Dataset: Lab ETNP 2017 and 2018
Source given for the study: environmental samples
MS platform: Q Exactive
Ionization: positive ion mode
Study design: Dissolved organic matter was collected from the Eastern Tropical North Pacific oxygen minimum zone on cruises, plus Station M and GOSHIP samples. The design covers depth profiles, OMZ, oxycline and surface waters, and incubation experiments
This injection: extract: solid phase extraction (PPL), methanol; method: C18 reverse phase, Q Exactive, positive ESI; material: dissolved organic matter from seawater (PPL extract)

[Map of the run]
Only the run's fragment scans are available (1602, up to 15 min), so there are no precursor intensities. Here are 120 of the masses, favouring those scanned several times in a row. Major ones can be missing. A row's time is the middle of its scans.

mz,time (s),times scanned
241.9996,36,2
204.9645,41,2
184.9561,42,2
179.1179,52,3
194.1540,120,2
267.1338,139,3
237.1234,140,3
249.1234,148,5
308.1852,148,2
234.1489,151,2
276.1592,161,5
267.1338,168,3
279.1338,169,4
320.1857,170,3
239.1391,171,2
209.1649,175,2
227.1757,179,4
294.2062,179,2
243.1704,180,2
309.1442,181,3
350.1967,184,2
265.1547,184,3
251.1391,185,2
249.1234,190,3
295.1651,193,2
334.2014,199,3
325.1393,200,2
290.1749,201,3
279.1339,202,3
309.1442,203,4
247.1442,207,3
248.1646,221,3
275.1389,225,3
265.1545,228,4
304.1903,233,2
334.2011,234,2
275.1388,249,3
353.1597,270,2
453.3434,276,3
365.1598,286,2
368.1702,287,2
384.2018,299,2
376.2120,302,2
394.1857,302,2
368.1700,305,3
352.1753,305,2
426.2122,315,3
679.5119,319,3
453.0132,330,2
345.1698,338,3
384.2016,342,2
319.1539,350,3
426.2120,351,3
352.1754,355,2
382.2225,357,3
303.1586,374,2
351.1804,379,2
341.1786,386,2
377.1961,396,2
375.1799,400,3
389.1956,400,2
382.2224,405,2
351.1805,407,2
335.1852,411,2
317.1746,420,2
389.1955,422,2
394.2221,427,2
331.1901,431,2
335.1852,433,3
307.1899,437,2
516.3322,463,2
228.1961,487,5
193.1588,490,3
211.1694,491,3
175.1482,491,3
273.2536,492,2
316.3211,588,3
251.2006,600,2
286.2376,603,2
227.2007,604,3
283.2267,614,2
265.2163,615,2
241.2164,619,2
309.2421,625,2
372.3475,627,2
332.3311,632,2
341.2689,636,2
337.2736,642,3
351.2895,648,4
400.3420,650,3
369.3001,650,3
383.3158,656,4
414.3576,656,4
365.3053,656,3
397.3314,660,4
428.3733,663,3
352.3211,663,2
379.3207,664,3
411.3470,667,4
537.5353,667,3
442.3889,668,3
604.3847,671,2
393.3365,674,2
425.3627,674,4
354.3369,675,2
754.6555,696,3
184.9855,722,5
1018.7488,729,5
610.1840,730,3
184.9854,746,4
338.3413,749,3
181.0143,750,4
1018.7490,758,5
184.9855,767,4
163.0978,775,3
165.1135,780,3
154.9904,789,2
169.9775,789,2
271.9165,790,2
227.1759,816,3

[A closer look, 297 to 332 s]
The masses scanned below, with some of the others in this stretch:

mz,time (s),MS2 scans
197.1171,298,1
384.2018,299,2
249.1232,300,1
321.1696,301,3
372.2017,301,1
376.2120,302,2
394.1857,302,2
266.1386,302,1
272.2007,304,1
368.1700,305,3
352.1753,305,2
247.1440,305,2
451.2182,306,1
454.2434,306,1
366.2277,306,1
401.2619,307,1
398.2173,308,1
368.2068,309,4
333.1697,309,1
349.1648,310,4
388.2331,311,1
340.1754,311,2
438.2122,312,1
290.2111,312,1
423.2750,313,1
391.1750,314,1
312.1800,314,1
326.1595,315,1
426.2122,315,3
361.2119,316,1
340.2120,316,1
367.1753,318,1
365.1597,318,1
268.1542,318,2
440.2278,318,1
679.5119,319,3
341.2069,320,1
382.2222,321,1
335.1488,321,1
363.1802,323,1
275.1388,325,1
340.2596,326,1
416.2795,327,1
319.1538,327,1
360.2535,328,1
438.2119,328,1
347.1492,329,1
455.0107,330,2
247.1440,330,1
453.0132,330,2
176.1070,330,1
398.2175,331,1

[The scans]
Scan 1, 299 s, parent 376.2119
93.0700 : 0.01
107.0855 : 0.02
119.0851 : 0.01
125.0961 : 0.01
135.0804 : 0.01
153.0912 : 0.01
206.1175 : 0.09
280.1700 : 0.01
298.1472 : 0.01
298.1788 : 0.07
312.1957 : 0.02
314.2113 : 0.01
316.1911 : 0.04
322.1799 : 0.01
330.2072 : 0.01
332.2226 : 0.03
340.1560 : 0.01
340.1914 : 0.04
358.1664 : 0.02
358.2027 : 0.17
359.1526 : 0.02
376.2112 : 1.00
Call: Ion formula C21H30NO5+; adduct and structure open.

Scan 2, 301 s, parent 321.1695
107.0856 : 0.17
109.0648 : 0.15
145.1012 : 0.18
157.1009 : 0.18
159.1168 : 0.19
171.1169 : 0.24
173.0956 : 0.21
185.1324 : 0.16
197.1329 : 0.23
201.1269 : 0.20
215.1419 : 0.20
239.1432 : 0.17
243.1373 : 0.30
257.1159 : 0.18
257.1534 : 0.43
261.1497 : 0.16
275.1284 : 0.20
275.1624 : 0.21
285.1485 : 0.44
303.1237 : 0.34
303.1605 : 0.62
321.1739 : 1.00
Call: Precursor loses 2 H2O to 285.1485, C2H6O to 275.1284, CH2O2 + H2O to 257.1534, C6H10O5 to 159.1168. Fragments with one fitting formula: 171.1169 C13H15+, 159.1168 C12H15+, 157.1009 C12H13+, 145.1012 C11H13+, 109.0648 C7H9O+, 107.0856 C8H11+.

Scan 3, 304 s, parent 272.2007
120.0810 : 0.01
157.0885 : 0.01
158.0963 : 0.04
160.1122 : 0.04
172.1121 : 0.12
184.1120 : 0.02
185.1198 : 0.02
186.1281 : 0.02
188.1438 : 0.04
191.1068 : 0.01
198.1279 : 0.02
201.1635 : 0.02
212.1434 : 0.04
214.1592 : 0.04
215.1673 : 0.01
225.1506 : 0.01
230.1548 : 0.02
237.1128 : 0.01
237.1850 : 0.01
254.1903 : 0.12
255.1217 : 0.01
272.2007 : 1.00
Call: Likely formula C18H25NO ([M+H]+, ion C18H26NO+).
Peaks:
  120.0810 C8H10N+
  158.0963 C11H12N+
  160.1122 C11H14N+
  172.1121 C12H14N+
  184.1120 C13H14N+ loss of C5H12O
  185.1198 C13H15N+•
  186.1281 C13H16N+ loss of C5H10O
  188.1438 C13H18N+ loss of C5H8O
  198.1279 C14H16N+ loss of C4H10O
  201.1635 C15H21+ loss of C3H5NO
  212.1434 C15H18N+ loss of C3H8O
  214.1592 C15H20N+ loss of C3H6O
  215.1673 C15H21N+•
  230.1548 C15H20NO+ loss of C3H6
  254.1903 C18H24N+ loss of H2O
  272.2007 C18H26NO+ (precursor)

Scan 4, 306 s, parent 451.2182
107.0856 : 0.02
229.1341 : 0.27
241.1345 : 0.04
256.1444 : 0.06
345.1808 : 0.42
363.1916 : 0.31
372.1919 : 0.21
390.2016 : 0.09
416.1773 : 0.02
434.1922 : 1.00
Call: Tentative composition C21H31N4O7+.
Peaks:
  229.1341 C14H17N2O+
  256.1444 C15H18N3O+
  345.1808 C19H25N2O4+
  363.1916 C19H27N2O5+ loss of C2H4N2O2
  372.1919 C20H26N3O4+ loss of CH5NO3
  390.2016 C20H28N3O5+ loss of CH3NO2
  434.1922 C21H28N3O7+ loss of NH3

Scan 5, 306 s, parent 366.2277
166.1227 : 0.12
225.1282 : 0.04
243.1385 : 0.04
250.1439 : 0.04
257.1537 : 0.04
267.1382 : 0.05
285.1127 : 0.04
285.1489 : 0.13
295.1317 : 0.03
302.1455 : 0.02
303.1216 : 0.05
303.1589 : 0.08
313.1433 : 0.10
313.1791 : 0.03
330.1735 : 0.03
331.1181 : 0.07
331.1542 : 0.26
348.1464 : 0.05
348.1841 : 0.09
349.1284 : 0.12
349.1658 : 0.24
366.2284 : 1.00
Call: Fragments with one fitting formula: 166.1227 C10H16NO+.

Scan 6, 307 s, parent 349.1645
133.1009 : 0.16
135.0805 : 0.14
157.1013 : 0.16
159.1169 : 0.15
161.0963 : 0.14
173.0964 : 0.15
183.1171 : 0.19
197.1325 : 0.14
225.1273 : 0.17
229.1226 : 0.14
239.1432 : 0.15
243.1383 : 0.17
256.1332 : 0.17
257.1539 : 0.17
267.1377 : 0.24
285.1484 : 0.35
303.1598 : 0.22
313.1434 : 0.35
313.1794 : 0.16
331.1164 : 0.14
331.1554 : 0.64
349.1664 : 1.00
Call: Likely formula C19H24O6 ([M+H]+, ion C19H25O6+).
Peaks:
  133.1009 C10H13+
  135.0805 C9H11O+
  157.1013 C12H13+
  159.1169 C12H15+
  161.0963 C11H13O+
  173.0964 C12H13O+
  183.1171 C14H15+
  197.1325 C15H17+
  225.1273 C16H17O+
  229.1226 C15H17O2+
  239.1432 C17H19O+
  243.1383 C16H19O2+
  257.1539 C17H21O2+ loss of C2H4O4
  267.1377 C18H19O2+
  285.1484 C18H21O3+ loss of CH2O2 + H2O
  303.1598 C18H23O4+ loss of CH2O2
  313.1434 C19H21O4+ loss of 2 H2O
  349.1664 C19H25O6+ (precursor)

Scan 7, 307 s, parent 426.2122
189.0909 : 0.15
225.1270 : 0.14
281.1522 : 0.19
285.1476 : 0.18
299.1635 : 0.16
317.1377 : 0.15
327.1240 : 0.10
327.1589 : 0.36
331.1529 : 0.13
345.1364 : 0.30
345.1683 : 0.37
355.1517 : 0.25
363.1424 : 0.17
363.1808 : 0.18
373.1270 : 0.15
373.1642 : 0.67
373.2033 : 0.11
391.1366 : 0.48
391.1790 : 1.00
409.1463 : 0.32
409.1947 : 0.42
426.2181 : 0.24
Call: Likely formula C21H28O8 ([M+NH4]+, ion C21H32NO8+).

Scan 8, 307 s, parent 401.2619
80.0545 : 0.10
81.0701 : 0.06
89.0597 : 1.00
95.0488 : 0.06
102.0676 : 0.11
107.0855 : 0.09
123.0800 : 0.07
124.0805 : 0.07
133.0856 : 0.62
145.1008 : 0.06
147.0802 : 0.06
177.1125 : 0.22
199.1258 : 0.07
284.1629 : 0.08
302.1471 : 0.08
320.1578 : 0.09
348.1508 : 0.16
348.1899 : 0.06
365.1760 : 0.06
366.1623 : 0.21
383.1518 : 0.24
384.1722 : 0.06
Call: Fragments with one fitting formula: 145.1008 C11H13+, 133.0856 C6H13O3+, 107.0855 C8H11+, 95.0488 C6H7O+, 89.0597 C4H9O2+, 81.0701 C6H9+. Possible markers: 133.0856 (polyethylene glycol unit), 89.0597 (polyethylene glycol unit).

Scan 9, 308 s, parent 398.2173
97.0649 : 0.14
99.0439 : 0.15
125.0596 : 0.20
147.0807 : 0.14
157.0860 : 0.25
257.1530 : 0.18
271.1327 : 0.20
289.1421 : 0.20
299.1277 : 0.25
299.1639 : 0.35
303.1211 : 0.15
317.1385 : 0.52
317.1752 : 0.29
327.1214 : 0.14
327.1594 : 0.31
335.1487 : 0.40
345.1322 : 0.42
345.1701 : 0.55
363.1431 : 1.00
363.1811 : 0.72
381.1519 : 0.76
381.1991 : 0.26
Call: Likely formula C20H28O7 ([M+NH4]+, ion C20H32NO7+).
Peaks:
  97.0649 C6H9O+
  99.0439 C5H7O2+
  125.0596 C7H9O2+
  147.0807 C10H11O+
  157.0860 C8H13O3+
  257.1530 C17H21O2+
  271.1327 C17H19O3+
  299.1277 C18H19O4+
  299.1639 C19H23O3+
  317.1385 C18H21O5+
  317.1752 C19H25O4+
  327.1594 C20H23O4+
  335.1487 C18H23O6+
  345.1701 C20H25O5+ loss of 2 H2O + NH3
  363.1811 C20H27O6+ loss of H2O + NH3

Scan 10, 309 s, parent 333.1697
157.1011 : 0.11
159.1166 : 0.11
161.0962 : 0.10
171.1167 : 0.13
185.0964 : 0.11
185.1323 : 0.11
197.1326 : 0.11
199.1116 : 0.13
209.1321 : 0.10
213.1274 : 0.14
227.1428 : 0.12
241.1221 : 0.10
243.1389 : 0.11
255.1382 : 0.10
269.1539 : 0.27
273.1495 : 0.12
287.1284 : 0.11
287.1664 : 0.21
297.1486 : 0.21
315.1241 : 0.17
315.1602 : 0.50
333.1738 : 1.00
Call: Precursor loses H2O to 315.1602, 2 H2O to 297.1486, CH2O2 + H2O to 269.1539, C6H10O5 to 171.1167. Fragments with one fitting formula: 171.1167 C13H15+, 159.1166 C12H15+, 157.1011 C12H13+.

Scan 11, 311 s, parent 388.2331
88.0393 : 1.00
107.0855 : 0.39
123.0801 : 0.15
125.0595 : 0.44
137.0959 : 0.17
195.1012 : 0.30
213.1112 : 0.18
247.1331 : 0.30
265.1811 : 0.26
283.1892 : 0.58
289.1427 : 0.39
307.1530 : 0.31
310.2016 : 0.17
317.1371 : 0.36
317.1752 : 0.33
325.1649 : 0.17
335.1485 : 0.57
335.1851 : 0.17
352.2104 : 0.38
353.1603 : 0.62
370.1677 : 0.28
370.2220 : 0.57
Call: Precursor loses H2O to 370.2220. Fragments with one fitting formula: 137.0959 C9H13O+, 125.0595 C7H9O2+, 123.0801 C8H11O+, 107.0855 C8H11+, 88.0393 C3H6NO2+.

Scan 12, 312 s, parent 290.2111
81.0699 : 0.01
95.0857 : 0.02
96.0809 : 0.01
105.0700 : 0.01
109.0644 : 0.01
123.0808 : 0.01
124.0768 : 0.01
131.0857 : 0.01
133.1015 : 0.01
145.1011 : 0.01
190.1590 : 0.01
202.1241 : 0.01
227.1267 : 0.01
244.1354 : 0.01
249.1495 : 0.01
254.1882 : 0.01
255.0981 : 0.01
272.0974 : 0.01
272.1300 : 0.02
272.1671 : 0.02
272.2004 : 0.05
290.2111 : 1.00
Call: Ion formula C18H28NO2+; adduct and structure open.
Peaks:
  81.0699 C6H9+
  95.0857 C7H11+
  96.0809 C6H10N+
  105.0700 C8H9+
  109.0644 C7H9O+
  123.0808 C8H11O+
  131.0857 C10H11+
  133.1015 C10H13+
  145.1011 C11H13+
  190.1590 C13H20N+
  272.2004 C18H26NO+ loss of H2O
  290.2111 C18H28NO2+ (precursor)

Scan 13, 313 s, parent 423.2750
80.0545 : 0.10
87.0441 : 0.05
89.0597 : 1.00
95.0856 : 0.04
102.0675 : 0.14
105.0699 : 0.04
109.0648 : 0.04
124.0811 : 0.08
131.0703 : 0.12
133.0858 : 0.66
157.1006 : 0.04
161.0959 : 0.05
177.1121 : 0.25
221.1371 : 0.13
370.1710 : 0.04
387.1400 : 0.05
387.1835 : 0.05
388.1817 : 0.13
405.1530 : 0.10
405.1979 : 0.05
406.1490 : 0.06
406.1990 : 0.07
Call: Formula candidates: C24H39O6+, score 0.17. Fragments with one fitting formula: 133.0858 C6H13O3+, 131.0703 C6H11O3+, 89.0597 C4H9O2+, 87.0441 C4H7O2+. Possible markers: 133.0858 (polyethylene glycol unit), 89.0597 (polyethylene glycol unit).

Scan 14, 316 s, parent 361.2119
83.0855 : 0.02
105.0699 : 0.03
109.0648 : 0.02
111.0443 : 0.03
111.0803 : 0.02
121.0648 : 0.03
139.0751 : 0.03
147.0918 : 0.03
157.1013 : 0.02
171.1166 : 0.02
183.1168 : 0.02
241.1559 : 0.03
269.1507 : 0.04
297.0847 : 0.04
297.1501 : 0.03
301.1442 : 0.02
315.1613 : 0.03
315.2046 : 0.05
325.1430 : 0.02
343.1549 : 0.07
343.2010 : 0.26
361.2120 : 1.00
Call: Ion formula C20H29N2O4+; adduct and structure open.
Peaks:
  83.0855 C6H11+
  105.0699 C8H9+
  109.0648 C7H9O+
  111.0443 C6H7O2+
  111.0803 C7H11O+
  121.0648 C8H9O+
  139.0751 C8H11O2+
  147.0918 C9H11N2+
  157.1013 C12H13+
  171.1166 C13H15+
  183.1168 C14H15+
  301.1442 C18H21O4+ loss of C2H8N2
  343.2010 C20H27N2O3+ loss of H2O
  361.2120 C20H29N2O4+ (precursor)

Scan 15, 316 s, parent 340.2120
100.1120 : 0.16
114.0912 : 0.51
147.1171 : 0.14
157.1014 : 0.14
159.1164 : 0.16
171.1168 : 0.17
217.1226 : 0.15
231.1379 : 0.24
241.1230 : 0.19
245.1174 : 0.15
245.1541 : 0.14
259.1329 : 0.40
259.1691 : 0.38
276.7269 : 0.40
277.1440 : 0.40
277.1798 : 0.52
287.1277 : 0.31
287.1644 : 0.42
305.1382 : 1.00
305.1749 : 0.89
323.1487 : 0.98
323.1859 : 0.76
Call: Ion formula C18H30NO5+; adduct and structure open.
Peaks:
  147.1171 C11H15+
  157.1014 C12H13+
  159.1164 C12H15+
  171.1168 C13H15+
  231.1379 C15H19O2+
  241.1230 C16H17O2+
  245.1174 C15H17O3+
  245.1541 C16H21O2+
  259.1329 C16H19O3+
  259.1691 C17H23O2+
  277.1440 C16H21O4+
  277.1798 C17H25O3+ loss of CH5NO2
  287.1644 C18H23O3+ loss of 2 H2O + NH3
  305.1749 C18H25O4+ loss of H2O + NH3
  323.1859 C18H27O5+ loss of NH3

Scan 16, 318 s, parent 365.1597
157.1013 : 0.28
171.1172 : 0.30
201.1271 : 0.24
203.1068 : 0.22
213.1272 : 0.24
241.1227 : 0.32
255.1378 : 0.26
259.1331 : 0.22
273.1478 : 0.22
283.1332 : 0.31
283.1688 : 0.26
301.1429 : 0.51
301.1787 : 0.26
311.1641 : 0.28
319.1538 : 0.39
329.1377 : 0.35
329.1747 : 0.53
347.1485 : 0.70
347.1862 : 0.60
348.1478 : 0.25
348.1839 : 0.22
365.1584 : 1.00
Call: Likely formula C19H24O7 ([M+H]+, ion C19H25O7+).
Peaks:
  157.1013 C12H13+
  171.1172 C13H15+
  201.1271 C14H17O+
  203.1068 C13H15O2+
  213.1272 C15H17O+
  241.1227 C16H17O2+
  255.1378 C17H19O2+
  259.1331 C16H19O3+
  273.1478 C17H21O3+ loss of C2H4O4
  283.1332 C18H19O3+
  301.1429 C18H21O4+ loss of CH2O2 + H2O
  319.1538 C18H23O5+ loss of CH2O2
  329.1377 C19H21O5+ loss of 2 H2O
  347.1485 C19H23O6+ loss of H2O
  365.1584 C19H25O7+ (precursor)

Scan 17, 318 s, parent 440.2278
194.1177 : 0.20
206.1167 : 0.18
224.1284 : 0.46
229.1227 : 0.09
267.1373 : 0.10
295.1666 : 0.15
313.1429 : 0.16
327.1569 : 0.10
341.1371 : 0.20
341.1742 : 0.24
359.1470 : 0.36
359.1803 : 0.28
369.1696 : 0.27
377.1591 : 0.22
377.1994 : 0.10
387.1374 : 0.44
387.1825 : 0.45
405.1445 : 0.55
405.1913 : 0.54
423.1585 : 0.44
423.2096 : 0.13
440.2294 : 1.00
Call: Tentative composition C22H34NO8+.
Peaks:
  194.1177 C11H16NO2+
  206.1167 C12H16NO2+
  224.1284 C12H18NO3+
  229.1227 C15H17O2+
  313.1429 C19H21O4+
  341.1371 C20H21O5+
  341.1742 C21H25O4+
  369.1696 C22H25O5+
  377.1591 C20H25O7+
  405.1913 C22H29O7+ loss of H2O + NH3
  440.2294 C22H34NO8+ (precursor)

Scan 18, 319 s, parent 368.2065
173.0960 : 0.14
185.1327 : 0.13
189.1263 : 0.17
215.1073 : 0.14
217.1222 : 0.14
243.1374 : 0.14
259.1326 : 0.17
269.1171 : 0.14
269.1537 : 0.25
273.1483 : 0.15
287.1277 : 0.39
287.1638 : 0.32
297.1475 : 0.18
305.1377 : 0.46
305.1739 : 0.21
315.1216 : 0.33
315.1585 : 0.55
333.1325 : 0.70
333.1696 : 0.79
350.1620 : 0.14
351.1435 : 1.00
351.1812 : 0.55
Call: Likely formula C19H26O6 ([M+NH4]+, ion C19H30NO6+).
Peaks:
  173.0960 C12H13O+
  185.1327 C14H17+
  217.1222 C14H17O2+
  243.1374 C16H19O2+
  259.1326 C16H19O3+
  269.1171 C17H17O3+
  269.1537 C18H21O2+
  273.1483 C17H21O3+
  287.1277 C17H19O4+
  287.1638 C18H23O3+
  297.1475 C19H21O3+
  305.1377 C17H21O5+
  305.1739 C18H25O4+ loss of CH5NO2
  315.1585 C19H23O4+ loss of 2 H2O + NH3
  333.1696 C19H25O5+ loss of H2O + NH3
  351.1812 C19H27O6+ loss of NH3

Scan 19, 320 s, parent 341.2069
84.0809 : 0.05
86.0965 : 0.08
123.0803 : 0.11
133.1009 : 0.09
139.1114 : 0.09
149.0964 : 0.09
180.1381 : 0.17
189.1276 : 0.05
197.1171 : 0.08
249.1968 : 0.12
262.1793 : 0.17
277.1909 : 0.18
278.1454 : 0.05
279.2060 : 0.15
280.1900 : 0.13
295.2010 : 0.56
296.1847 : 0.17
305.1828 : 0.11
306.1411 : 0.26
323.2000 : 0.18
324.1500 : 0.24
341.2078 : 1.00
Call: Likely formula C17H28N2O5 ([M+H]+, ion C17H29N2O5+).
Peaks:
  84.0809 C5H10N+
  86.0965 C5H12N+
  123.0803 C8H11O+
  133.1009 C10H13+
  139.1114 C9H15O+
  149.0964 C10H13O+
  180.1381 C11H18NO+
  189.1276 C13H17O+
  197.1171 C11H17O3+
  249.1968 C15H25N2O+ loss of C2H4O4
  262.1793 C16H24NO2+ loss of CH5NO3
  277.1909 C16H25N2O2+ loss of CH2O2 + H2O
  279.2060 C16H27N2O2+ loss of CH2O3
  280.1900 C16H26NO3+ loss of CH3NO2
  295.2010 C16H27N2O3+ loss of CH2O2
  296.1847 C16H26NO4+ loss of CH3NO
  341.2078 C17H29N2O5+ (precursor)

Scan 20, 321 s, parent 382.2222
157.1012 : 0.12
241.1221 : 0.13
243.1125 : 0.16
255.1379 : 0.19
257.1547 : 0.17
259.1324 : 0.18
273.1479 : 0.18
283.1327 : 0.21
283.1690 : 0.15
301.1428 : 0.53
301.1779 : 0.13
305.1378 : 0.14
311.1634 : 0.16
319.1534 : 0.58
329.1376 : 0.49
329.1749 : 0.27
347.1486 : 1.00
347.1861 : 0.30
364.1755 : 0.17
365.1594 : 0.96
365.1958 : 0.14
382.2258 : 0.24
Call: Likely formula C20H28O6 ([M+NH4]+, ion C20H32NO6+).

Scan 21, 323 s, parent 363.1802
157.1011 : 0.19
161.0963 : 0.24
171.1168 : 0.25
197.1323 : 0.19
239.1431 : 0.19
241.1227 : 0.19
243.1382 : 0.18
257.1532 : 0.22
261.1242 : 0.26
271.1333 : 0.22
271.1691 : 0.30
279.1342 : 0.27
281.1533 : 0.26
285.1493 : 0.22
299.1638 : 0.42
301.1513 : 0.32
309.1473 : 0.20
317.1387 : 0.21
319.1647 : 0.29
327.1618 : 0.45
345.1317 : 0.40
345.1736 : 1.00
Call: Precursor loses C2H6O to 317.1387, 3 H2O to 309.1473, CH2O2 + H2O to 299.1638. Fragments with one fitting formula: 171.1168 C13H15+, 157.1011 C12H13+.

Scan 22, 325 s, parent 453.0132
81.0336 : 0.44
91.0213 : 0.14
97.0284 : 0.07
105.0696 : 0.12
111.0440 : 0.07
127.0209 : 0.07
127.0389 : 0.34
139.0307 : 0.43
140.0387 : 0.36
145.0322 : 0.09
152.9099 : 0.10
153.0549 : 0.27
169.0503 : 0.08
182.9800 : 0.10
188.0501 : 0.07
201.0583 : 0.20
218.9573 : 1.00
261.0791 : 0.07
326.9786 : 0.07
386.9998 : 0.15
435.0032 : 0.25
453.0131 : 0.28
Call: Precursor loses H2O to 435.0032. Fragments with one fitting formula: 153.0549 C8H9O3+, 127.0389 C6H7O3+, 111.0440 C6H7O2+, 105.0696 C8H9+, 97.0284 C5H5O2+, 81.0336 C5H5O+.

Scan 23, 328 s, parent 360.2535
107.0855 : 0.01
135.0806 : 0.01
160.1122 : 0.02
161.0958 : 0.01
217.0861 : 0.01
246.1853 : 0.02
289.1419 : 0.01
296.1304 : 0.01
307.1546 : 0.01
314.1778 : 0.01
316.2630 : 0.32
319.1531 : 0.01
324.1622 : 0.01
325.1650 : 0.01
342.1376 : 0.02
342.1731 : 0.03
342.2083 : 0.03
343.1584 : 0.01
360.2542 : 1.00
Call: Ion formula C22H34NO3+; adduct and structure open.
Peaks:
  160.1122 C11H14N+
  246.1853 C16H24NO+
  316.2630 C21H34NO+ loss of CO2
  360.2542 C22H34NO3+ (precursor)

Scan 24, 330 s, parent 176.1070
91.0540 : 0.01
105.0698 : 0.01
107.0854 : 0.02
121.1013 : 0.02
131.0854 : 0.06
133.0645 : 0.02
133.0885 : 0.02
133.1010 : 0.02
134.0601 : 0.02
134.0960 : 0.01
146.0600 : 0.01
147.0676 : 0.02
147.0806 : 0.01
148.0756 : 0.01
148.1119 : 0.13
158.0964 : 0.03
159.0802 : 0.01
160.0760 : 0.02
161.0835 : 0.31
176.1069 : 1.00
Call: Ion formula C11H14NO+; adduct and structure open.
Peaks:
  91.0540 C7H7+ loss of C4H7NO
  107.0854 C8H11+ loss of C3H3NO
  121.1013 C9H13+ loss of C2HNO
  131.0854 C10H11+ loss of CH3NO
  133.0645 C9H9O+ loss of C2H5N
  133.1010 C10H13+ loss of HNCO
  134.0601 C8H8NO+ loss of C3H6
  146.0600 C9H8NO+ loss of C2H6
  148.0756 C9H10NO+ loss of C2H4
  148.1119 C10H14N+ loss of CO
  158.0964 C11H12N+ loss of H2O
  160.0760 C10H10NO+ loss of CH4
  161.0835 C10H11NO+•
  176.1069 C11H14NO+ (precursor)

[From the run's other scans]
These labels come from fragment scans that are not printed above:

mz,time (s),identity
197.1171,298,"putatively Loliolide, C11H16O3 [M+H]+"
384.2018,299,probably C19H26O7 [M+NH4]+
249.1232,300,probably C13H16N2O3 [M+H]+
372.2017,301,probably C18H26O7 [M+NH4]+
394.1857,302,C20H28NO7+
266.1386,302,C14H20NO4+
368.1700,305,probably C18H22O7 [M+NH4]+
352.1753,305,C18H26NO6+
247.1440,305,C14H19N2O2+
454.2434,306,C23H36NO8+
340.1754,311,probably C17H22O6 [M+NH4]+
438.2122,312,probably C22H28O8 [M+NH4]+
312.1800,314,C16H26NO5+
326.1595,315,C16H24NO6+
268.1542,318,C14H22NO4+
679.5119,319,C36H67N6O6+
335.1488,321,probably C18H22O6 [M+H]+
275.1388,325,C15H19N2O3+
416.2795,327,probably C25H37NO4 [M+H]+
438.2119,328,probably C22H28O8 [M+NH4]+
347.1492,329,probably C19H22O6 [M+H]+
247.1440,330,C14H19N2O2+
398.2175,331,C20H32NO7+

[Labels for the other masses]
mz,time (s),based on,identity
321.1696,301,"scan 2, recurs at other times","not assigned (perhaps background, or a peak's tail)"
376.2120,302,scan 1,probably C21H30NO5+
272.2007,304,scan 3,probably C18H25NO [M+H]+
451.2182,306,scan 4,tentatively C21H31N4O7+
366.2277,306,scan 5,not assigned
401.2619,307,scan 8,not assigned
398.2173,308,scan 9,probably C20H28O7 [M+NH4]+
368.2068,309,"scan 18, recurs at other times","probably C19H26O6 [M+NH4]+ (perhaps background, or a peak's tail)"
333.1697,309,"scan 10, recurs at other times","not assigned (perhaps background, or a peak's tail)"
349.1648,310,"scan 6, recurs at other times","probably C19H24O6 [M+H]+ (perhaps background, or a peak's tail)"
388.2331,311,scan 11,not assigned
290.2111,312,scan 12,C18H28NO2+
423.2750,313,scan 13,not assigned
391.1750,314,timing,probably [M+H-H2O]+ of the molecule that gives 426.2122 (C21H28O8)
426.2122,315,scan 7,probably C21H28O8 [M+NH4]+
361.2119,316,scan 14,C20H29N2O4+
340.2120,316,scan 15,C18H30NO5+
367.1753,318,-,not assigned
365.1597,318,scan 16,probably C19H24O7 [M+H]+
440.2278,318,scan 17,tentatively C22H34NO8+
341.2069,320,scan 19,probably C17H28N2O5 [M+H]+
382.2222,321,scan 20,probably C20H28O6 [M+NH4]+
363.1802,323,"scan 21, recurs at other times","not assigned (perhaps background, or a peak's tail)"
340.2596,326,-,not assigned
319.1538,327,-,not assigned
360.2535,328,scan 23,C22H34NO3+
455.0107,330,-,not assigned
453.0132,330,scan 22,not assigned
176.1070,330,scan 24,C11H14NO+

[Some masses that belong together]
- At 315 s, 2 masses probably come from one molecule, C21H28O8: 426.2122 [M+NH4]+ and 391.1750 [M+H-H2O]+.